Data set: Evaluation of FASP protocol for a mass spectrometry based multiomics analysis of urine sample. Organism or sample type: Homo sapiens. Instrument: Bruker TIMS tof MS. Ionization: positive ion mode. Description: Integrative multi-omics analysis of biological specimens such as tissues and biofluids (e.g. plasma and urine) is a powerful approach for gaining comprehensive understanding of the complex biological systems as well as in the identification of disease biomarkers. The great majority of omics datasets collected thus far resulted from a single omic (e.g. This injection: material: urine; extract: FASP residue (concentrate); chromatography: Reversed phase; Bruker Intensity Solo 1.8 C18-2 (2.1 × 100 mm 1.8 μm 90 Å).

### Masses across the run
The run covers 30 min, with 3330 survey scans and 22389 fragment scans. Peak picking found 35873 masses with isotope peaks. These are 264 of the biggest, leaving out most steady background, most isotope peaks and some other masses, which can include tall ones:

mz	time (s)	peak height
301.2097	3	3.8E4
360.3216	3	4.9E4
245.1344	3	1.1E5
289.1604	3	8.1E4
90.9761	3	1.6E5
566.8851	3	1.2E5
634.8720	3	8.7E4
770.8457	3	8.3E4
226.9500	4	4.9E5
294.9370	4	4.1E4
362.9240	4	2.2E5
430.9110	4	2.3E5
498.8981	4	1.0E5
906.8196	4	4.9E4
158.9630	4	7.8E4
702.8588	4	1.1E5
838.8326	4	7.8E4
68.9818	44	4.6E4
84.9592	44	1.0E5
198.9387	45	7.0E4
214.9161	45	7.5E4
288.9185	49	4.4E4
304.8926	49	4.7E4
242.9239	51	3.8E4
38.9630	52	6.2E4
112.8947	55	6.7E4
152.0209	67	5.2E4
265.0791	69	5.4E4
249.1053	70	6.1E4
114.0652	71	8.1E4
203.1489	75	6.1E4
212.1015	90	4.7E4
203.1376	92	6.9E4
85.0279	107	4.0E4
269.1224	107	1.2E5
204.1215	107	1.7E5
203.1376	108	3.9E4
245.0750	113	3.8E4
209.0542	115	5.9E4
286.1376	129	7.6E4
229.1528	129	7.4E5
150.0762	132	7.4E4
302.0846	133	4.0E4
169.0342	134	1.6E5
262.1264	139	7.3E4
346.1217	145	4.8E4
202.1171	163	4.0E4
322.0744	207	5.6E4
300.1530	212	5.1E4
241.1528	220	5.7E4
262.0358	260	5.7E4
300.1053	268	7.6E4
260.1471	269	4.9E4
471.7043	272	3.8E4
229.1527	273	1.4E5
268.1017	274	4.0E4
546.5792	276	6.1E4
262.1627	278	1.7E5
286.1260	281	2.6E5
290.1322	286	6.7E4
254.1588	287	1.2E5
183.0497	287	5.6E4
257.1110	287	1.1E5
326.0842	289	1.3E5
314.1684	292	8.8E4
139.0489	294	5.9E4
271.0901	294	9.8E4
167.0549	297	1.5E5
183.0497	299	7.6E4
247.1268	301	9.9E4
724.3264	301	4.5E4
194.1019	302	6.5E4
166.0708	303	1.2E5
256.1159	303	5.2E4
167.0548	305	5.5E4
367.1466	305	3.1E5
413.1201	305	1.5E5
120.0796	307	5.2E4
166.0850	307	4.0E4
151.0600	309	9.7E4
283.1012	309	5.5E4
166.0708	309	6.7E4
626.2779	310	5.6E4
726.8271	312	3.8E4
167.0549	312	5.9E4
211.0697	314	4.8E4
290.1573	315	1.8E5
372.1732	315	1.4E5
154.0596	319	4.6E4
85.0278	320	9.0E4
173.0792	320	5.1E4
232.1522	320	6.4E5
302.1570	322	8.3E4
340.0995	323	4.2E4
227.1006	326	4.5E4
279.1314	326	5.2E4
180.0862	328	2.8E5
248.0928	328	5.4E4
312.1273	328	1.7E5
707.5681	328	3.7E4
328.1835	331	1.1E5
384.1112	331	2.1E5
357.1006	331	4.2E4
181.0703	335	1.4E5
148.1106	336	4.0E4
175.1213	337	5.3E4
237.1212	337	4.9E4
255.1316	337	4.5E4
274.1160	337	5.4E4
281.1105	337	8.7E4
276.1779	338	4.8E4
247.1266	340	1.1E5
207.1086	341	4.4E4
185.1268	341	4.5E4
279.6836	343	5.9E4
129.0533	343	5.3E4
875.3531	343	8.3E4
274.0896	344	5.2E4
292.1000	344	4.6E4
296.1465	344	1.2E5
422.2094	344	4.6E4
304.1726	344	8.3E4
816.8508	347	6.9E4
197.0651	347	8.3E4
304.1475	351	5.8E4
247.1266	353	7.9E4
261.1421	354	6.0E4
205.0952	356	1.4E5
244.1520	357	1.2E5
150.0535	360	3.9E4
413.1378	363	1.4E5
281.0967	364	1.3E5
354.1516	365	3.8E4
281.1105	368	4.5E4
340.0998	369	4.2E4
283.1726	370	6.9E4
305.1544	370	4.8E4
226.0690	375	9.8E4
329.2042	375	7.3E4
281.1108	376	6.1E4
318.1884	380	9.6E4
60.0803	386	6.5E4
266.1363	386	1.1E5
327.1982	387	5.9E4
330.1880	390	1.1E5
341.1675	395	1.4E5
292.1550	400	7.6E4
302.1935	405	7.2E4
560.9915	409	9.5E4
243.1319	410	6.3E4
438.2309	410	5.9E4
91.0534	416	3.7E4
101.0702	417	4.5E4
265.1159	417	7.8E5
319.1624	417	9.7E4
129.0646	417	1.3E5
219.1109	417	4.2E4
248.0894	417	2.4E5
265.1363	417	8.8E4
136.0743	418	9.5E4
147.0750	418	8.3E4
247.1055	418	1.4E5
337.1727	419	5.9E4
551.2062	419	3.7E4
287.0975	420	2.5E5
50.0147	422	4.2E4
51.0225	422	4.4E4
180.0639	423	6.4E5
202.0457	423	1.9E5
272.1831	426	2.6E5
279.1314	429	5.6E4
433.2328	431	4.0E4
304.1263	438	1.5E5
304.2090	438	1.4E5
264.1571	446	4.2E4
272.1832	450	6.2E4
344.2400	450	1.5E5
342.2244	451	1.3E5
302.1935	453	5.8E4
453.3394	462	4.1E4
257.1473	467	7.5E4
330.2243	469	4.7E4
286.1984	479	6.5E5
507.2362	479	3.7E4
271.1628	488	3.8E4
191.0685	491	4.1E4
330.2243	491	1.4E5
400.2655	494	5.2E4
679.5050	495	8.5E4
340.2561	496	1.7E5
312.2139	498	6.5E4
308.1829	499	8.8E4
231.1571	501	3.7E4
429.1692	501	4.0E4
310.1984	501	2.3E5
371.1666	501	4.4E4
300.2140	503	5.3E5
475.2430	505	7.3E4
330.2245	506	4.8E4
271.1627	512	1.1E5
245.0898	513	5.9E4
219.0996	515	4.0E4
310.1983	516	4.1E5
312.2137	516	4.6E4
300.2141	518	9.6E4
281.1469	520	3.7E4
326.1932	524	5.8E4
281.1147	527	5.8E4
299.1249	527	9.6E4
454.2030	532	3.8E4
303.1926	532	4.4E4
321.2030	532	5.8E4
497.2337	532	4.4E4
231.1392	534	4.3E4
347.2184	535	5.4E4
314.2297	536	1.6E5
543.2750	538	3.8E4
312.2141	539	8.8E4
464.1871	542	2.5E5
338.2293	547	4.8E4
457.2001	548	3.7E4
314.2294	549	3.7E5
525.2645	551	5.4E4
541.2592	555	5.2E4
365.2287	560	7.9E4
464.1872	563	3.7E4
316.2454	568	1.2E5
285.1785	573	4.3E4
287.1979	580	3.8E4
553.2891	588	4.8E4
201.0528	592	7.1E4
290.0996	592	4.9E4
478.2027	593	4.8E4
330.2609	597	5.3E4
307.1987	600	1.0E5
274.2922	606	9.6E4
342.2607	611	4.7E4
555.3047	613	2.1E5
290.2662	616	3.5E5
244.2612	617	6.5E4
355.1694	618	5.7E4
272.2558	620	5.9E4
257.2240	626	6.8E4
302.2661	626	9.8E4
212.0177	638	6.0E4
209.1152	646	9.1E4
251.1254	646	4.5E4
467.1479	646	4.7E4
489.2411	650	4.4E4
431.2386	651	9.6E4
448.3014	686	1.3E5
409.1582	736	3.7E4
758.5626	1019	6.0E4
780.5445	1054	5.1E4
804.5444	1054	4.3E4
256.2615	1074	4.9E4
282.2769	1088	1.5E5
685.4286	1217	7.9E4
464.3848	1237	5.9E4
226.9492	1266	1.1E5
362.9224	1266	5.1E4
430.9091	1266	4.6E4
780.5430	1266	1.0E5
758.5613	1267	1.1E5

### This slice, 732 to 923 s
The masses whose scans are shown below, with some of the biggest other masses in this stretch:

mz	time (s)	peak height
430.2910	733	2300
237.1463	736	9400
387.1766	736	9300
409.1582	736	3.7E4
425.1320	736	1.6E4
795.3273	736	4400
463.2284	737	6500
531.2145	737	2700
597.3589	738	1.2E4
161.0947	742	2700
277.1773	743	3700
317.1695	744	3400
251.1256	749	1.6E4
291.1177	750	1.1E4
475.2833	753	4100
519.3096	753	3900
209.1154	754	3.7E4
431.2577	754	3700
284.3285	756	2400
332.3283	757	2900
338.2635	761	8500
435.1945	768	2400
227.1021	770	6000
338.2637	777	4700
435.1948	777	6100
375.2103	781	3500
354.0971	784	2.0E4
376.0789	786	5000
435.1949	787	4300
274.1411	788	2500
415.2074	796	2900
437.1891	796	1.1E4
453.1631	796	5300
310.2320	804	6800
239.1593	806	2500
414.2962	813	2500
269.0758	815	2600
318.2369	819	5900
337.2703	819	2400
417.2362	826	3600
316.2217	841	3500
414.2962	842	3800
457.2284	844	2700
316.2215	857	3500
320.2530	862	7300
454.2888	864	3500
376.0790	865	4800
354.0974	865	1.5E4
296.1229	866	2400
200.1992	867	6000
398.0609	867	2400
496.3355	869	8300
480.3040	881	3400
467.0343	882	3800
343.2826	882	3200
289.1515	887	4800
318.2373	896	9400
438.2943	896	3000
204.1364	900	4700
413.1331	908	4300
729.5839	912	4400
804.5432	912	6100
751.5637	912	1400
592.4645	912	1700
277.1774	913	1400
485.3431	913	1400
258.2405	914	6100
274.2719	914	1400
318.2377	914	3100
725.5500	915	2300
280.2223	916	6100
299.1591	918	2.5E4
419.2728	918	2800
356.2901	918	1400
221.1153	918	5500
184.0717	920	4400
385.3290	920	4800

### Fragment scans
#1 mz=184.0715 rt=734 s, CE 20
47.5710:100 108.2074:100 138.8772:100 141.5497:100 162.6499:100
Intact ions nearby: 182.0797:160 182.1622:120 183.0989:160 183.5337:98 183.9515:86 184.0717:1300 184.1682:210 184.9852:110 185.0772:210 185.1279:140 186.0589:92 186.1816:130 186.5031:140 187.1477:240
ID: Ion formula probably C5H15NO4P+. Possibly formed in the source. Much of the strong signal is not assigned to this ion.

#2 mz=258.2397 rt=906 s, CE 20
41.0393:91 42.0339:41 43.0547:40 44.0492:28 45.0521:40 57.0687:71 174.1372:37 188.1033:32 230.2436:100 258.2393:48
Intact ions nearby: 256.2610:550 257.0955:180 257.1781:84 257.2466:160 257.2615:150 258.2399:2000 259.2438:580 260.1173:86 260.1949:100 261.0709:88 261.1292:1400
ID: The ion is C15H32NO2+. This scan alone may not settle the call.

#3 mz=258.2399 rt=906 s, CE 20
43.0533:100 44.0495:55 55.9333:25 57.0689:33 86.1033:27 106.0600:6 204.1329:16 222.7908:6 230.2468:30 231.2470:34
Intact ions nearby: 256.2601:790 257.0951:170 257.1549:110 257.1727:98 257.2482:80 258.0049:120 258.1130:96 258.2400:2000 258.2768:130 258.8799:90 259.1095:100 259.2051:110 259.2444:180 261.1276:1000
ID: Ion formula probably C15H32NO2+. Estimated probability 0.66.
Annotated peaks:
- 43.0533 = C3H7+
- 44.0495 = C2H6N+
- 57.0689 = C4H9+
- 230.2468 = C14H32NO+ loss of CO

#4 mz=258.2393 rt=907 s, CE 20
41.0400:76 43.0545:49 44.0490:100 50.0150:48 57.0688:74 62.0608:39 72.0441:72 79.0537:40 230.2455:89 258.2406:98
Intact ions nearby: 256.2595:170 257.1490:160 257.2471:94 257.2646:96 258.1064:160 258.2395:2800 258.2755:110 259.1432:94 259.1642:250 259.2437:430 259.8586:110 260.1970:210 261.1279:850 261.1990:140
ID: C15H32NO2+; most likely C15H31NO2 as [M+H]+. No structure assigned. This scan alone may not settle the call. Estimated probability 0.88.
Possible structures for C15H31NO2 [M+H]+ (probability):
- 0.10 CCCCCCCCCCCCN(C=O)CCO (in silico)
- 0.90 not listed
Annotated peaks:
- 43.0545 = C3H7+
- 44.0490 = C2H6N+
- 50.0150 = C4H2+•
- 57.0688 = C4H9+
- 72.0441 = C3H6NO+ loss of C12H26O
- 79.0537 = C6H7+
- 230.2455 = C14H32NO+ loss of CO
- 258.2406 = C15H32NO2+ (precursor)

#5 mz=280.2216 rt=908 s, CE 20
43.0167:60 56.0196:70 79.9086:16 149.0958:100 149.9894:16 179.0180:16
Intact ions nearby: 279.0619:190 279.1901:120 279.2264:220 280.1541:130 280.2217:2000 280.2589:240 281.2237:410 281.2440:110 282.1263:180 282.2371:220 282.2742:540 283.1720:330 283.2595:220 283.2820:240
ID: Appears at about the same time as scan 4, and the two masses fit one molecule, C15H31NO2, as [M+H]+ there and [M+Na]+ here. The ion is then C15H31NNaO2+.

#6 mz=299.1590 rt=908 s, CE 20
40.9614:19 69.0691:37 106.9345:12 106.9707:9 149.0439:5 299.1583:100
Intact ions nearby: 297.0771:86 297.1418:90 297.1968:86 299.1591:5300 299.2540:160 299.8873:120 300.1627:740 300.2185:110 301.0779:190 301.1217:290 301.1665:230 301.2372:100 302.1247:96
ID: Low-mass fragments fit 149.0439 C5H9O5+, 69.0691 C5H9+.

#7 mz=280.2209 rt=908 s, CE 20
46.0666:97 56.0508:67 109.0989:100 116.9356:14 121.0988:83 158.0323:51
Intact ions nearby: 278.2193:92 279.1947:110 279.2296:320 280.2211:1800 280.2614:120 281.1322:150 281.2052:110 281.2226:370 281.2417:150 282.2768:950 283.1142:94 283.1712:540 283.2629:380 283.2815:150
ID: Elutes with scan 4, and together they fit one molecule, C15H31NO2, as [M+H]+ there and [M+Na]+ here. The ion is then C15H31NNaO2+.

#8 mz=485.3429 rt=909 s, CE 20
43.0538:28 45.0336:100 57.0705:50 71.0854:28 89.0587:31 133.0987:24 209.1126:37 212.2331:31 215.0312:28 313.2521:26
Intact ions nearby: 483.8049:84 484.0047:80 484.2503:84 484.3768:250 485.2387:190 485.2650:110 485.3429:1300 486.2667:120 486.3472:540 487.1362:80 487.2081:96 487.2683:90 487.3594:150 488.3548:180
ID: Low-mass fragments fit 89.0587 C4H9O2+, 71.0854 C5H11+, 45.0336 C2H5O+, 43.0538 C3H7+.

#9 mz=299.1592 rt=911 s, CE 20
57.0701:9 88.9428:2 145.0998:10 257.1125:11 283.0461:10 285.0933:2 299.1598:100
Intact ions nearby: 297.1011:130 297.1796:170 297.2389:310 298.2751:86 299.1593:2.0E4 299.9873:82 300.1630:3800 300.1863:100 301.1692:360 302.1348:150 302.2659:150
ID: Neutral losses: C3H6 to 257.1125. Low-mass fragments fit 145.0998 C11H13+.

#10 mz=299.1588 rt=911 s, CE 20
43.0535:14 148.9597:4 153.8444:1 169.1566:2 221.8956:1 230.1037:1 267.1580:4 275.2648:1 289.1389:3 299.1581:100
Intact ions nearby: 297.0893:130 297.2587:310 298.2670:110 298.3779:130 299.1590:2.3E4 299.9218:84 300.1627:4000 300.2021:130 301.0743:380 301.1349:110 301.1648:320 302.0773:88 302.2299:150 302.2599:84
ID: Low-mass fragments fit 43.0535 C3H7+.

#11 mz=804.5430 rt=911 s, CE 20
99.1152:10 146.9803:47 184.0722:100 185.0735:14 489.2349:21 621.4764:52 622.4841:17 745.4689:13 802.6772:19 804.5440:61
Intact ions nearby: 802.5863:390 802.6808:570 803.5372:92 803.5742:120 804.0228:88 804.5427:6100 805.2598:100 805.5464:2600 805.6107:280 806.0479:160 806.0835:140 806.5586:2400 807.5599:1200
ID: Ion formula probably C44H80NNaO8P+. Estimated probability 0.74.
Annotated peaks:
- 99.1152 = C7H15+
- 146.9803 = C2H5NaO4P+
- 489.2349 = C25H39NaO6P+
- 804.5440 = C44H80NNaO8P+ (precursor)

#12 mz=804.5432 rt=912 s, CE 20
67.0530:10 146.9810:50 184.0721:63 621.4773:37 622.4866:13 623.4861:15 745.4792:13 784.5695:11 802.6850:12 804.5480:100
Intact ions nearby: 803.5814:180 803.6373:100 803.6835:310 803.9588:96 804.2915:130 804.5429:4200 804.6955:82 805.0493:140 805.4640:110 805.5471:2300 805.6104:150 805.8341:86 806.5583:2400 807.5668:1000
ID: Ion formula probably C44H80NNaO8P+. Estimated probability 0.66.
Annotated peaks:
- 67.0530 = C5H7+
- 146.9810 = C2H5NaO4P+
- 804.5480 = C44H80NNaO8P+ (precursor)

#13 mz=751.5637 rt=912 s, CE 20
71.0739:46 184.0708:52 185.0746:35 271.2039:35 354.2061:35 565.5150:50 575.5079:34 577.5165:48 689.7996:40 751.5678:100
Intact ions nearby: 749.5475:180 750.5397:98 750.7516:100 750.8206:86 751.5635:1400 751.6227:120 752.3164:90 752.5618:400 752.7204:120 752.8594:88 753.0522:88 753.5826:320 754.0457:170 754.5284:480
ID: Ion formula probably C41H81N2NaO6P+. This scan alone may not settle the call.

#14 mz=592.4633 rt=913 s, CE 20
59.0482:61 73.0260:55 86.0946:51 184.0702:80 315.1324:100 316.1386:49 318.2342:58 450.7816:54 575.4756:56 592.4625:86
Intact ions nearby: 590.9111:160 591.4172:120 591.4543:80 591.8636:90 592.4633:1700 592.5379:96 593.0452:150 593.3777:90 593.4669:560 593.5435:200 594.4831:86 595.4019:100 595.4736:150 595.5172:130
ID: Ion formula probably C32H67NO6P+. This scan alone may not settle the call.

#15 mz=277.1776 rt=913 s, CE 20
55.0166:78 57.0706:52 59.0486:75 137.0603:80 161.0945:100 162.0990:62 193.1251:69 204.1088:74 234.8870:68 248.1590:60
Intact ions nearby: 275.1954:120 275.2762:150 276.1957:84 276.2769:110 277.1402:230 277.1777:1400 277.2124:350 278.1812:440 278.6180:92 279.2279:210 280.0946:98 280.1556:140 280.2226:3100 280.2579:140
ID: Ion formula probably C17H25O3+. Much of the strong signal is not assigned to this ion.

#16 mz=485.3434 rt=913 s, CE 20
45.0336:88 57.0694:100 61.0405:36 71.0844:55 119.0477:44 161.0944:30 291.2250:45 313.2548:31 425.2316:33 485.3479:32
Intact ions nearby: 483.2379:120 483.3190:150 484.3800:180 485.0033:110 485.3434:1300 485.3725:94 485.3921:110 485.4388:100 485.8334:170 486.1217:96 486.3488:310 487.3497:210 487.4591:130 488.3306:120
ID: Low-mass fragments fit 161.0944 C11H13O+, 57.0694 C4H9+, 45.0336 C2H5O+.

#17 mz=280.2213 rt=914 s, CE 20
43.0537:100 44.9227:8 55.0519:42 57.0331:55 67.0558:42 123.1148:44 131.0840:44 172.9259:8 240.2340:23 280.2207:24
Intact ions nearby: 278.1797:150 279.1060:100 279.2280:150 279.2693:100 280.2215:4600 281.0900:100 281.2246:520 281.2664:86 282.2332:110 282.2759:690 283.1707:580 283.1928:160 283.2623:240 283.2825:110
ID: Elutes with scan 4, and the two masses fit one molecule, C15H31NO2, as [M+H]+ there and [M+Na]+ here. That would make the ion C15H31NNaO2+.

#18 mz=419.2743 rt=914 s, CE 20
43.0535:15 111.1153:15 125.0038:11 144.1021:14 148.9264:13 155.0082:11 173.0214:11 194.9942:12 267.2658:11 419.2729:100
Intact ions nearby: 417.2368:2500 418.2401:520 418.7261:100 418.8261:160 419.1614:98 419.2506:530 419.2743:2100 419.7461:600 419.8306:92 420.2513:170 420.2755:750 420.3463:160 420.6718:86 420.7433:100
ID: Low-mass fragments fit 43.0535 C3H7+.

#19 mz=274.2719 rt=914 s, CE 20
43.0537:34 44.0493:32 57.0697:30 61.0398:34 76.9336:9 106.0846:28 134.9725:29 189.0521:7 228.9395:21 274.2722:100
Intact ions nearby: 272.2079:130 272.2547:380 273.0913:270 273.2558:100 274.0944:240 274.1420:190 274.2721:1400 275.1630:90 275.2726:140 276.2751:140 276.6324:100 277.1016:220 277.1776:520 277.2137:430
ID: Ion formula probably C16H36NO2+. Estimated probability 0.58.
Possible structures for C16H35NO2 [M+H]+ (probability):
- 0.15 Lauryldiethanolamine, CCCCCCCCCCCCN(CCO)CCO
- 0.85 not listed
Annotated peaks:
- 43.0537 = C3H7+
- 44.0493 = C2H6N+
- 57.0697 = C4H9+
- 106.0846 = C4H12NO2+ loss of C12H24
- 274.2722 = C16H36NO2+ (precursor)

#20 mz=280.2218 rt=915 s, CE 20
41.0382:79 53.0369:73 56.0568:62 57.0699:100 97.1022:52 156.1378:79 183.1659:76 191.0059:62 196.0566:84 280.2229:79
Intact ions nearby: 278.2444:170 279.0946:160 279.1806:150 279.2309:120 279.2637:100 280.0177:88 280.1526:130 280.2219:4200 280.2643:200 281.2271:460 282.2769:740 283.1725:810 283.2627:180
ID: Elutes with scan 4, and the two masses fit one molecule, C15H31NO2, as [M+H]+ there and [M+Na]+ here. The ion is then C15H31NNaO2+.

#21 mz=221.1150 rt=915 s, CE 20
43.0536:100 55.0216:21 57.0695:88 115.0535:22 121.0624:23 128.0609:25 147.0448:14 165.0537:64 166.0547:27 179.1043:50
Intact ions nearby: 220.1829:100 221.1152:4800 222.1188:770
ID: Ion formula probably C13H17O3+. Estimated probability 0.90.
Possible structures for C13H16O3 [M+H]+ (probability):
- 0.11 butyl 4-acetylbenzoate, CCCCOC(=O)c1ccc(C(C)=O)cc1
- 0.89 not listed
Annotated peaks:
- 43.0536 = C3H7+ loss of C10H10O3
- 57.0695 = C4H9+ loss of C9H8O3
- 115.0535 = C9H7+ loss of C4H10O3
- 128.0609 = C10H8+•
- 165.0537 = C9H9O3+ loss of C4H8

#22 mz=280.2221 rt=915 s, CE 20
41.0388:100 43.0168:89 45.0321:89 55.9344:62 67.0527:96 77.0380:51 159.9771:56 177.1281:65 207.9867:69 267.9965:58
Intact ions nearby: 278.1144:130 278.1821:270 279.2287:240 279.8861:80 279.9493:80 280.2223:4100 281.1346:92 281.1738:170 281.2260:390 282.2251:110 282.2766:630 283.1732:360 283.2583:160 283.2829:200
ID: Comes out with scan 4, and together they fit one molecule, C15H31NO2, as [M+H]+ there and [M+Na]+ here. From this scan alone: Low-mass fragments fit 77.0380 C6H5+, 41.0388 C3H5+.

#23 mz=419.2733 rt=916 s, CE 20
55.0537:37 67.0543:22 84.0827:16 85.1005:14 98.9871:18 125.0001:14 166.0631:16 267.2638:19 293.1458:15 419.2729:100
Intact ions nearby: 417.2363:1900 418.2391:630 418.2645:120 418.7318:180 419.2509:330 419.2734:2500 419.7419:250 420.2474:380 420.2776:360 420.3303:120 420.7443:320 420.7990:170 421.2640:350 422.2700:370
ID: Low-mass fragments fit 85.1005 C6H13+, 67.0543 C5H7+, 55.0537 C4H7+.

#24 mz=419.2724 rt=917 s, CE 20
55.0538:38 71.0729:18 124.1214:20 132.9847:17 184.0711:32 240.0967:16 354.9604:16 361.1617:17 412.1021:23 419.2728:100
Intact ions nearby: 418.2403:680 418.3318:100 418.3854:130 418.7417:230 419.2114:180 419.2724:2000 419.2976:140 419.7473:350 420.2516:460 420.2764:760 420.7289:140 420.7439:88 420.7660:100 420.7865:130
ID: Low-mass fragments fit 55.0538 C4H7+.

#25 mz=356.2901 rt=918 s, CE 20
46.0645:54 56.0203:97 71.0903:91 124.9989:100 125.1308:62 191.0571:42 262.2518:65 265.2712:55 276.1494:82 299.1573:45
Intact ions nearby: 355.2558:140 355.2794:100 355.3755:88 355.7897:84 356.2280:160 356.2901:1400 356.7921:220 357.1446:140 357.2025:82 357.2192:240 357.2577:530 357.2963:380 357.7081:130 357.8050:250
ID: Low-mass fragments fit 46.0645 C2H8N+.

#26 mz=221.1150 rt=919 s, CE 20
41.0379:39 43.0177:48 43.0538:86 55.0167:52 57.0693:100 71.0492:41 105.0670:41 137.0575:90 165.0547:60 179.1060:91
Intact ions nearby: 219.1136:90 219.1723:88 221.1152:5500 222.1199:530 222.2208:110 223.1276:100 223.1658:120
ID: Ion formula probably C13H17O3+. Estimated probability 0.75.
Annotated peaks:
- 41.0379 = C3H5+ loss of C10H12O3
- 43.0177 = C2H3O+ loss of C11H14O2
- 43.0538 = C3H7+ loss of C10H10O3
- 55.0167 = C3H3O+ loss of C10H14O2
- 57.0693 = C4H9+ loss of C9H8O3
- 71.0492 = C4H7O+ loss of C9H10O2
- 179.1060 = C11H15O2+ loss of C2H2O

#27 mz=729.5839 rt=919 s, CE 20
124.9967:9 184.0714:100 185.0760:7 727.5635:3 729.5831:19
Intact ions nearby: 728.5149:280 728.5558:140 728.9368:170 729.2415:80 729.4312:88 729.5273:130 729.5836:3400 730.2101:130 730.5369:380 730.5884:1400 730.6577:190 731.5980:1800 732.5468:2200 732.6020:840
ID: [M+H]+ of SM 36:2;O2, C41H81N2O6P (rule-based lipid annotation).
Annotated peaks:
- 124.9967 = C4HN2O3+
- 184.0714 = C5H15NO4P+
- 729.5831 = C41H82N2O6P+ (precursor)

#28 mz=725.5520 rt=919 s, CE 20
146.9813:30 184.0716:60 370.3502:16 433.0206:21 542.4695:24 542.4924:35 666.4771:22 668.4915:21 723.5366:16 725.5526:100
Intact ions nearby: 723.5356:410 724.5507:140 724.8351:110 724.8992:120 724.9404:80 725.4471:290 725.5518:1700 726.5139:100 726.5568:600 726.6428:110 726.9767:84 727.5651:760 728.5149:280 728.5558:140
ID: Ion formula probably C41H78N2O6P+. This scan alone may not settle the call.

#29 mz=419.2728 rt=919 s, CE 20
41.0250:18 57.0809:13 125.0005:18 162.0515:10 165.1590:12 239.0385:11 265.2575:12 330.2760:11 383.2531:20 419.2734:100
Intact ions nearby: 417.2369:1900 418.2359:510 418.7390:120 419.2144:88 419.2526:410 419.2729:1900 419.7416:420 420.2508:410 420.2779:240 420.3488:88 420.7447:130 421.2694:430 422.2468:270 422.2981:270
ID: Neutral losses: 2 H2O to 383.2531.

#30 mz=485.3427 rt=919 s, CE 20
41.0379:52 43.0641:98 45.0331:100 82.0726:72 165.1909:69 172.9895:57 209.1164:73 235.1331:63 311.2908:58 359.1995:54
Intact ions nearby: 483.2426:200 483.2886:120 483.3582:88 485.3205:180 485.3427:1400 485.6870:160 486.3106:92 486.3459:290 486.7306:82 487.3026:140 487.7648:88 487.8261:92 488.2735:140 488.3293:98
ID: Low-mass fragments fit 45.0331 C2H5O+, 41.0379 C3H5+.

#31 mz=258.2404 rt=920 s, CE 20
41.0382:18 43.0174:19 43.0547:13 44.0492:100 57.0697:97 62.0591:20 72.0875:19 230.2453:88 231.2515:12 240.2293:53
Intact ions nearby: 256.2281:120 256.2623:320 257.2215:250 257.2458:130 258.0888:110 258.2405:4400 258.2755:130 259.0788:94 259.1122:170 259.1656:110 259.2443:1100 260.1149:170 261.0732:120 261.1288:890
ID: C15H32NO2+; most likely C15H31NO2 as [M+H]+. No structure assigned. Estimated probability 0.93.
Possible structures for C15H31NO2 [M+H]+ (probability):
- 0.12 CCCCCCCCCCCCN(C=O)CCO (in silico)
- 0.88 not listed
Annotated peaks:
- 41.0382 = C3H5+
- 43.0174 = C2H3O+
- 43.0547 = C3H7+
- 44.0492 = C2H6N+
- 57.0697 = C4H9+
- 62.0591 = C2H8NO+ loss of C13H24O
- 230.2453 = C14H32NO+ loss of CO

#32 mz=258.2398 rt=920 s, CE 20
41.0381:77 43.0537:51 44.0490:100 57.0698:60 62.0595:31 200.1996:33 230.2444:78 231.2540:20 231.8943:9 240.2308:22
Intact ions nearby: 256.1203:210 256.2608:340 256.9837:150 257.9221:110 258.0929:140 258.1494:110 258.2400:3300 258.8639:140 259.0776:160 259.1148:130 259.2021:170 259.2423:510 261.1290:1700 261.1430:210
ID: C15H32NO2+; most likely C15H31NO2 as [M+H]+. No structure assigned. Estimated probability 0.93.
Possible structures for C15H31NO2 [M+H]+ (probability):
- 0.12 CCCCCCCCCCCCN(C=O)CCO (in silico)
- 0.88 not listed
Annotated peaks:
- 41.0381 = C3H5+
- 43.0537 = C3H7+
- 44.0490 = C2H6N+
- 57.0698 = C4H9+
- 62.0595 = C2H8NO+ loss of C13H24O
- 200.1996 = C12H26NO+ loss of C3H6O
- 240.2308 = C15H30NO+ loss of H2O

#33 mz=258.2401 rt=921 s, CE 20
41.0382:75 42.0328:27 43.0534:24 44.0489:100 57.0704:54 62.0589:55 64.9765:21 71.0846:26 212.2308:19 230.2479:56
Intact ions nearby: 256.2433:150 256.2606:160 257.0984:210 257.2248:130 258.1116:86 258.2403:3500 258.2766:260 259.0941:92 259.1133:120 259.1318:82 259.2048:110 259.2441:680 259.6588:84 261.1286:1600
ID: NAE 13:0, C15H31NO2, [M+H]+; N-acylethanolamine by its class-specific fragments. The spectrum gives chain length, not branching or attachment site.
Annotated peaks:
- 41.0382 = C3H5+
- 42.0328 = C2H4N+
- 43.0534 = C3H7+
- 44.0489 = C2H6N+
- 57.0704 = C4H9+
- 62.0589 = C2H8NO+ loss of C13H24O
- 71.0846 = C5H11+ loss of C10H21NO2

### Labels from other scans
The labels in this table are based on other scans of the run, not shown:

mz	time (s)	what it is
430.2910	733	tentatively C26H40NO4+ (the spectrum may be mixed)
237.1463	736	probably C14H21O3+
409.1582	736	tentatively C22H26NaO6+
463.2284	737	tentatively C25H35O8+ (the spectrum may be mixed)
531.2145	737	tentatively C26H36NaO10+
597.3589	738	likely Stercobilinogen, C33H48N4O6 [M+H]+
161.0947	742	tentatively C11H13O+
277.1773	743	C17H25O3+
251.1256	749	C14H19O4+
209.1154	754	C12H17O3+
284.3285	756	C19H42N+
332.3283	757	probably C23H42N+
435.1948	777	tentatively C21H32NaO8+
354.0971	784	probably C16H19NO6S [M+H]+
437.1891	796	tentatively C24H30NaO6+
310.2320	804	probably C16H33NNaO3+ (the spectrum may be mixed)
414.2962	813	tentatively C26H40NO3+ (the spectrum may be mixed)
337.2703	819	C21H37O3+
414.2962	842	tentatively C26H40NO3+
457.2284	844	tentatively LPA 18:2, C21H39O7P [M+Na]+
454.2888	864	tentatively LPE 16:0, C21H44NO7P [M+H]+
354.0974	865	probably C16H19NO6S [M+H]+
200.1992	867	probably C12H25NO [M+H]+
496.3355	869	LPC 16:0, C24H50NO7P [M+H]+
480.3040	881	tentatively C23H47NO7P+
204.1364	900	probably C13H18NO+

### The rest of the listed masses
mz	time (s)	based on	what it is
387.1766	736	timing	probably [M+H]+ of the molecule that gives 409.1582 (tentatively C22H26O6)
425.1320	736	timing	probably [M+K]+ of the molecule that gives 409.1582 (tentatively C22H26O6)
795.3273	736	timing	probably [2M+Na]+ of the molecule that gives 409.1582 (tentatively C22H26O6)
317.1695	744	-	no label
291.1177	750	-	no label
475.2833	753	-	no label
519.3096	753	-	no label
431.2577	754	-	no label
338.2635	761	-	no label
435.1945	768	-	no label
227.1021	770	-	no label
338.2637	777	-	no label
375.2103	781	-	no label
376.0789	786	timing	probably [M+Na]+ of the molecule that gives 354.0971 (C16H19NO6S)
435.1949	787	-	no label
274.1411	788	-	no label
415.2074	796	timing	probably [M+H]+ of the molecule that gives 437.1891 (tentatively C24H30O6)
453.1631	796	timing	probably [M+K]+ of the molecule that gives 437.1891 (tentatively C24H30O6)
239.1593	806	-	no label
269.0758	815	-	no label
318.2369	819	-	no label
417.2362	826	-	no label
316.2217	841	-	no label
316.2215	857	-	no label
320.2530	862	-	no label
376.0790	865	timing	probably [M+Na]+ of the molecule that gives 354.0974 (C16H19NO6S)
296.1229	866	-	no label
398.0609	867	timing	probably [M+2Na-H]+ of the molecule that gives 354.0974 (C16H19NO6S)
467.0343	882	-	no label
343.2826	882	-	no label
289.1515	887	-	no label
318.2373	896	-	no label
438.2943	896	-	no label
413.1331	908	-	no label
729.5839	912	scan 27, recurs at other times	SM 36:2;O2, C41H81N2O6P [M+H]+ (perhaps background, or a peak's tail)
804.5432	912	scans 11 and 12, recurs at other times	tentatively C44H80NNaO8P+ (perhaps background, or a peak's tail)
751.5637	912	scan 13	tentatively C41H81N2NaO6P+
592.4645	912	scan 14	tentatively C32H67NO6P+
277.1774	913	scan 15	tentatively C17H25O3+ (the spectrum may be mixed)
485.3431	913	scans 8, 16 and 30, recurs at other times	no label (perhaps background, or a peak's tail)
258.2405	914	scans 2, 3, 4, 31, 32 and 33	NAE 13:0, C15H31NO2 [M+H]+
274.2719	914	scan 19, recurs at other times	tentatively C16H36NO2+ (perhaps background, or a peak's tail)
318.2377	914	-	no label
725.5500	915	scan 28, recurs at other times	tentatively C41H78N2O6P+ (perhaps background, or a peak's tail)
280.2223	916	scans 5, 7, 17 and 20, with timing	probably [M+Na]+ of the molecule that gives 258.2405 (NAE 13:0)
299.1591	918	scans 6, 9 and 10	no label
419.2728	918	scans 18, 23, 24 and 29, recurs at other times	no label (perhaps background, or a peak's tail)
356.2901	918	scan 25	no label
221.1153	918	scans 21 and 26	tentatively C13H17O3+
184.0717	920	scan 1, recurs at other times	tentatively C5H15NO4P+ (the spectrum may be mixed) (perhaps background, or a peak's tail)
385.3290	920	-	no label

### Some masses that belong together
- At 736 s, 4 masses probably come from one molecule, C22H26O6: 409.1582 [M+Na]+, 387.1766 [M+H]+, 425.1320 [M+K]+ and 795.3273 [2M+Na]+.
- At 784 s, 2 masses probably come from one molecule, C16H19NO6S: 354.0971 [M+H]+ and 376.0789 [M+Na]+.
- At 796 s, 3 masses probably come from one molecule, C24H30O6: 437.1891 [M+Na]+, 415.2074 [M+H]+ and 453.1631 [M+K]+.
- At 865 s, 3 masses probably come from one molecule, C16H19NO6S: 354.0974 [M+H]+, 376.0790 [M+Na]+ and 398.0609 [M+2Na-H]+.
- At 914 s, 2 masses probably come from one molecule, NAE 13:0 (C15H31NO2): 258.2405 [M+H]+ and 280.2223 [M+Na]+.